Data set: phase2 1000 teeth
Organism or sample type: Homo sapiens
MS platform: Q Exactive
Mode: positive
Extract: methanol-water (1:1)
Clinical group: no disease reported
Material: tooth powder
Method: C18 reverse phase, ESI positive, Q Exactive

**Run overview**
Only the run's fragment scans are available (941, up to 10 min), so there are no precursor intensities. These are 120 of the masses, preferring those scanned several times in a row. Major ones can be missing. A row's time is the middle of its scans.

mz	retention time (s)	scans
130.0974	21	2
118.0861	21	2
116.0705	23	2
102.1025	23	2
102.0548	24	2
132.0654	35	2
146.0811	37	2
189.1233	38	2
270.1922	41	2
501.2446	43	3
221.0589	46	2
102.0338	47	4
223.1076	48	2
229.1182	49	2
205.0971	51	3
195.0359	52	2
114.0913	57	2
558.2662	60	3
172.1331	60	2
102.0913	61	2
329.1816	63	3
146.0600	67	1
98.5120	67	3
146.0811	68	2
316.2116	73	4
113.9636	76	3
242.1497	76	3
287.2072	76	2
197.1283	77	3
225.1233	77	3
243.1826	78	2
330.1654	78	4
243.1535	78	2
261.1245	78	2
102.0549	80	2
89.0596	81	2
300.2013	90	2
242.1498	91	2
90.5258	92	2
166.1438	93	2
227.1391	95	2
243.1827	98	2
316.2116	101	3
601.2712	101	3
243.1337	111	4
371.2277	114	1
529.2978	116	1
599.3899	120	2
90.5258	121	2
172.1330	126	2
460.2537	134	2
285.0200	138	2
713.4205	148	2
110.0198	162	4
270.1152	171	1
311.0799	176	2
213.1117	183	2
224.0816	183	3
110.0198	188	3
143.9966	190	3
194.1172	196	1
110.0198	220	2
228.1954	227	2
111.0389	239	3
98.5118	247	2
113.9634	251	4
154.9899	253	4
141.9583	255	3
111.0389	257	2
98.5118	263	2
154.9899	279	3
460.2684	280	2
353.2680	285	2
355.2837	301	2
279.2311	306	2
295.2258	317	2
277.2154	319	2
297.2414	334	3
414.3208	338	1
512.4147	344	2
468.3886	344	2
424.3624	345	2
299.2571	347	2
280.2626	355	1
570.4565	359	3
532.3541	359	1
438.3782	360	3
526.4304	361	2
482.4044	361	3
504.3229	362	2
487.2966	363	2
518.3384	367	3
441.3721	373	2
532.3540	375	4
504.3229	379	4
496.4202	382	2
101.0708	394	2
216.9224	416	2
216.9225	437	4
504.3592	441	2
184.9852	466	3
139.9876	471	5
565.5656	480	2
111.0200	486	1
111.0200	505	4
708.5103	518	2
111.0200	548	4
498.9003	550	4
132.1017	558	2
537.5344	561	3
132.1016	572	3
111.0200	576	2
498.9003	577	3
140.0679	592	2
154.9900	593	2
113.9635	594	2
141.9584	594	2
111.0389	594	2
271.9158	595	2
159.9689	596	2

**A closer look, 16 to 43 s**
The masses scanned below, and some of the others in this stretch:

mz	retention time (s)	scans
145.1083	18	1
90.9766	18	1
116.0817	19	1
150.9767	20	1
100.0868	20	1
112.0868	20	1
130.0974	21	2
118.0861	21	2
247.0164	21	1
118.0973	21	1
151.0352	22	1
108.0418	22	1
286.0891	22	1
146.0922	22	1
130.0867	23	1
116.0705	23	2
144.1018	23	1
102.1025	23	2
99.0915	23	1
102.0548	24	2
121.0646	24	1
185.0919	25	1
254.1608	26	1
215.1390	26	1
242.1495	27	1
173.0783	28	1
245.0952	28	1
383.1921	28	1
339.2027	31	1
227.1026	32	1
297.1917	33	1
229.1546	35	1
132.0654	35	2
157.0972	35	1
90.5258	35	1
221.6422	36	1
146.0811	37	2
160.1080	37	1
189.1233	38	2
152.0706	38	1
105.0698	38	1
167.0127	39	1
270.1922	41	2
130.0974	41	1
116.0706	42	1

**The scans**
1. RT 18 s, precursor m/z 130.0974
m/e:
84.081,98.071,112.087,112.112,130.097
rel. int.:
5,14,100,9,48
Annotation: The ion is C5H12N3O+. Confidence 1.00.
Peak assignments:
  130.097 = C5H12N3O+ precursor
  112.087 = C5H10N3+ (loss of H2O)
  98.071 = C4H8N3+ (loss of CH4O)

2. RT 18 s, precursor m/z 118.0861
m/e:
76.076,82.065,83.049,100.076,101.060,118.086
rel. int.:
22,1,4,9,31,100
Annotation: The ion is C5H12NO2+. Confidence 1.00.
Peak assignments:
  118.086 = C5H12NO2+ precursor
  101.060 = C5H9O2+ (loss of NH3)
  100.076 = C5H10NO+ (loss of H2O)
  83.049 = C5H7O+ (loss of H2O + NH3)
  82.065 = C5H8N+ (loss of 2 H2O)
  76.076 = C3H10NO+ (loss of C2H2O)

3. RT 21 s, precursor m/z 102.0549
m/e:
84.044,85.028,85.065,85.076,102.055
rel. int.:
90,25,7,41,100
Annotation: Ion C4H8NO2+, likely [M+H]+ of C4H7NO2; structure open. Confidence 0.92.
Peak assignments:
  102.055 = C4H8NO2+ precursor
  85.028 = C4H5O2+ (loss of NH3)
  84.044 = C4H6NO+ (loss of H2O)
Possible structures (probability):
  4-aminobut-2-enoic acid, NCC=CC(=O)O as [M+H]+, p=0.08
  .gamma.-Amino-.beta.-hydroxybutyric acid, NCC(O)CC(=O)O as [M+H-H2O]+, p=0.06
  2-aminocyclopropane-1-carboxylic acid, NC1CC1C(=O)O as [M+H]+, p=0.04
  not listed, p=0.82

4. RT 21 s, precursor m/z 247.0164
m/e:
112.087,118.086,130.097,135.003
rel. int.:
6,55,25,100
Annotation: No formula scored well. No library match.

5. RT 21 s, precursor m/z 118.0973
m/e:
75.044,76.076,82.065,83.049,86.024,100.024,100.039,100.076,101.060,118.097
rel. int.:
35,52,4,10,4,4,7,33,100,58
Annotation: Tentative composition C4H12N3O+.

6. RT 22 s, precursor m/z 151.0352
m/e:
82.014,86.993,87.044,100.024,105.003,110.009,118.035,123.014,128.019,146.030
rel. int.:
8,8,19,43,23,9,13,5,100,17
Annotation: Reads as magnesium adduct ion (MgC5H7N2O2+). A better scan would help confirm this. Confidence 0.77.

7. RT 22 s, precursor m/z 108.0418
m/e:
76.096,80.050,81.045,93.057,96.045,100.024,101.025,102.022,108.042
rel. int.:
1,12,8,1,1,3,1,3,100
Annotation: No formula scored well. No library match.

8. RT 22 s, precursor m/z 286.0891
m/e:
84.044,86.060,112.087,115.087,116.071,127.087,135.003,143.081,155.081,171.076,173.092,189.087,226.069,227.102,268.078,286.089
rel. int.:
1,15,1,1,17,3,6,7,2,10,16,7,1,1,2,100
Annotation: The ion is C10H17NNaO7+. Another ion of the same compound would help confirm this.

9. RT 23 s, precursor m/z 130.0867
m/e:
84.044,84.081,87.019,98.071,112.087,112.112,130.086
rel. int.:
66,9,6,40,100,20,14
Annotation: Ion C6H12NO2+, likely [M+H]+ of C6H11NO2; structure open.

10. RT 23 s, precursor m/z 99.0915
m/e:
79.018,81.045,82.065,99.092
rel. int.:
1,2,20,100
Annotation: Ion C5H11N2+, likely [M+H]+ of C5H10N2; structure open. Confidence 0.85.
Peak assignments:
  99.092 = C5H11N2+ precursor
  82.065 = C5H8N+ (loss of NH3)
Possible structures for C5H10N2 [M+H]+ (probability):
  5-aminopentanenitrile, N#CCCCCN, p=0.08
  3-methylbut-2-enimidamide, CC(C)=CC(=N)N, p=0.04
  not listed, p=0.88

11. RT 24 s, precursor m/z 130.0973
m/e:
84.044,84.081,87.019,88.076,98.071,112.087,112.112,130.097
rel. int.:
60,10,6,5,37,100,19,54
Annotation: The ion is C5H12N3O+. Confidence 1.00.
Peak assignments:
  130.097 = C5H12N3O+ precursor
  112.087 = C5H10N3+ (loss of H2O)
  98.071 = C4H8N3+ (loss of CH4O)
  88.076 = C4H10NO+ (loss of CH2N2)
  84.044 = C4H6NO+ (loss of CH6N2)

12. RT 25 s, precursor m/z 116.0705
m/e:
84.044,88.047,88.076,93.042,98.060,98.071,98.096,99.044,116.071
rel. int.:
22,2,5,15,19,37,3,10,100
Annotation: Ion C5H10NO2+, likely [M+H]+ of C5H9NO2; structure open. Confidence 0.79.
Peak assignments:
  116.071 = C5H10NO2+ precursor
  99.044 = C5H7O2+ (loss of NH3)
  98.060 = C5H8NO+ (loss of H2O)
  88.076 = C4H10NO+ (loss of CO)
  84.044 = C4H6NO+ (loss of CH4O)

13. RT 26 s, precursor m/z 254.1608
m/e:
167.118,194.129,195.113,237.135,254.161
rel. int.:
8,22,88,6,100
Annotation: [M+H]+ of C11H19N5O2; a weak lead is Verpacamide A, NC(N)=NCCCC1NC(=O)C2CCCN2C1=O or something close to it. Confidence 0.60. Likely class: Carboxylic acids and derivatives.
Peak assignments:
  254.161 = C11H20N5O2+ precursor
  237.135 = C11H17N4O2+ (loss of NH3)
  195.113 = C10H15N2O2+ (loss of CH5N3)
  194.129 = C10H16N3O+ (loss of CH4N2O)
  167.118 = C9H15N2O+ (loss of C2H5N3O)

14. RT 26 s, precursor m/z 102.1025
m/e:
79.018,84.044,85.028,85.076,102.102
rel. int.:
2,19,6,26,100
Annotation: Ion C4H12N3+, likely [M+H]+ of C4H11N3; structure open. Confidence 0.89.
Peak assignments:
  102.102 = C4H12N3+ precursor
  85.076 = C4H9N2+ (loss of NH3)
Possible structures for C4H11N3 [M+H]+ (probability):
  2-propylguanidine, CCCN=C(N)N, p=0.11
  not listed, p=0.89

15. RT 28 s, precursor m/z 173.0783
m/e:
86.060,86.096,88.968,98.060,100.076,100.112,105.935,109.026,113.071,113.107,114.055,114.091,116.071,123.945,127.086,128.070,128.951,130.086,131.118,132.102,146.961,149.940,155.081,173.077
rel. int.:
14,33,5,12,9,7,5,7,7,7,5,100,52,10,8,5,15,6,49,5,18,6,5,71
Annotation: Reads as inorganic or metal-containing ion. A better scan would help confirm this. Confidence 0.78.

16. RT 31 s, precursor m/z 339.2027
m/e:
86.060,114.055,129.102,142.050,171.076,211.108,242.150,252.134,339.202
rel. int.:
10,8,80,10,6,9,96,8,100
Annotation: Ion C16H27N4O4+, likely [M+H]+ of C16H26N4O4; structure open. Confidence 0.89.
Peak assignments:
  339.202 = C16H27N4O4+ precursor
  252.134 = C12H18N3O3+ (loss of C4H9NO)
  242.150 = C11H20N3O3+ (loss of C5H7NO)
  211.108 = C10H15N2O3+
  171.076 = C7H11N2O3+
  142.050 = C6H8NO3+
  129.102 = C6H13N2O+
  114.055 = C5H8NO2+
  86.060 = C4H8NO+

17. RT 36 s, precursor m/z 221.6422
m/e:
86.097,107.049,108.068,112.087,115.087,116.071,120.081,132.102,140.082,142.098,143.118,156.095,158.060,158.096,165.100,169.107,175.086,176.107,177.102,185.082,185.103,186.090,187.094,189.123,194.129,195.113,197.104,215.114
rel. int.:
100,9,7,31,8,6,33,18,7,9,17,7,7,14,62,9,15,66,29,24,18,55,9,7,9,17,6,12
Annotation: No formula scored well. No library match.

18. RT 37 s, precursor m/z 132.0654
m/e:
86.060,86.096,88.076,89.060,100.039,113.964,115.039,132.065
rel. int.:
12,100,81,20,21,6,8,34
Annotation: Ion C5H10NO3+, likely [M+H]+ of C5H9NO3; structure open. Confidence 0.87.
Peak assignments:
  132.065 = C5H10NO3+ precursor
  115.039 = C5H7O3+ (loss of NH3)
  100.039 = C4H6NO2+ (loss of CH4O)
  89.060 = C4H9O2+ (loss of HNCO)
  88.076 = C4H10NO+ (loss of CO2)
  86.060 = C4H8NO+ (loss of CH2O2)

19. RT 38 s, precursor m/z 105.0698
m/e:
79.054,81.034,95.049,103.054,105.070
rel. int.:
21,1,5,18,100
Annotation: The ion is C8H9+.

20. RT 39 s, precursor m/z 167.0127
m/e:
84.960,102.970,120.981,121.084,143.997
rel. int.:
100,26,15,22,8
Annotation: Reads as inorganic or metal-containing ion. Confidence 0.80.

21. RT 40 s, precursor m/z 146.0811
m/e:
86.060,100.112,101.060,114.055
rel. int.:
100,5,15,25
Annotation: Ion C6H12NO3+, likely [M+H]+ of C6H11NO3; structure open. Confidence 0.98.
Peak assignments:
  114.055 = C5H8NO2+ (loss of CH4O)
  101.060 = C5H9O2+ (loss of CH3NO)
  86.060 = C4H8NO+ (loss of C2H4O2)

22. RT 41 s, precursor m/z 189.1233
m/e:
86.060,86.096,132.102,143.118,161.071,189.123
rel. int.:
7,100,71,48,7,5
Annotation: Ion C8H17N2O3+, likely [M+H]+ of C8H16N2O3; structure open. Confidence 0.97. Likely class: Carboxylic acids and derivatives.
Peak assignments:
  189.123 = C8H17N2O3+ precursor
  143.118 = C7H15N2O+ (loss of CH2O2)
  132.102 = C6H14NO2+ (loss of C2H3NO)
  86.096 = C5H12N+
  86.060 = C4H8NO+
Possible structures for C8H16N2O3 [M+H]+ (probability):
  Gly-Ile, CCC(C)C(NC(=O)CN)C(=O)O, p=0.15
  Gly-Leu, CC(C)CC(NC(=O)CN)C(=O)O, p=0.12
  not listed, p=0.73

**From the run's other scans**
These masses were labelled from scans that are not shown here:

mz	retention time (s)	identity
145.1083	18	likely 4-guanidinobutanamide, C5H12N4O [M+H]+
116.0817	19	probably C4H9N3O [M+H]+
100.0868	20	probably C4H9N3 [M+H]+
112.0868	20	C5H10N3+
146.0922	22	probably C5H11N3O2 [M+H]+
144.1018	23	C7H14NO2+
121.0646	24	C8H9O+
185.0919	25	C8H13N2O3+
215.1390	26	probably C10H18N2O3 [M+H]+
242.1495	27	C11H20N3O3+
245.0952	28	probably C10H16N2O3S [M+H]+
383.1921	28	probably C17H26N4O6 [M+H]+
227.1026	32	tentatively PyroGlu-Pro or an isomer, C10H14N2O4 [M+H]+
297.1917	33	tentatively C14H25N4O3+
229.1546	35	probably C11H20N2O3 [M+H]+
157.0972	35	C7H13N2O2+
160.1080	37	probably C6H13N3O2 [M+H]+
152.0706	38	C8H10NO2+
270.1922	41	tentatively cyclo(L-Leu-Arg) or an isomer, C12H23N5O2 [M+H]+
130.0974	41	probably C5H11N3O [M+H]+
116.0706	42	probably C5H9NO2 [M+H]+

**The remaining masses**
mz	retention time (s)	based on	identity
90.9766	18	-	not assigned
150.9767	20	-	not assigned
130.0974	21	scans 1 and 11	C5H12N3O+
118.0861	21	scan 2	C5H12NO2+
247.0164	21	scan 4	not assigned
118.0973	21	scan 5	tentatively C4H12N3O+
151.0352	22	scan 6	probably a magnesium adduct ion
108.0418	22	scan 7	not assigned
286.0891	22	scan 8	probably C10H17NNaO7+
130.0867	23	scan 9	probably C6H11NO2 [M+H]+
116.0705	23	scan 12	probably C5H9NO2 [M+H]+
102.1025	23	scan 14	probably C4H11N3 [M+H]+
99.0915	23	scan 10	probably C5H10N2 [M+H]+
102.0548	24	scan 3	probably C4H7NO2 [M+H]+
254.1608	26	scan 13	tentatively Verpacamide A or an isomer, C11H19N5O2 [M+H]+
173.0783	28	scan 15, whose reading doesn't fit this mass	not assigned
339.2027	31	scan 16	probably C16H26N4O4 [M+H]+
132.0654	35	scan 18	probably C5H9NO3 [M+H]+
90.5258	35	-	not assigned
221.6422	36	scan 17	not assigned
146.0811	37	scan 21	probably C6H11NO3 [M+H]+
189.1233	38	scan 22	probably C8H16N2O3 [M+H]+
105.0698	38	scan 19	probably C8H9+
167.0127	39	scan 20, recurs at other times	probably an inorganic or metal-containing ion (perhaps background, or a peak's tail)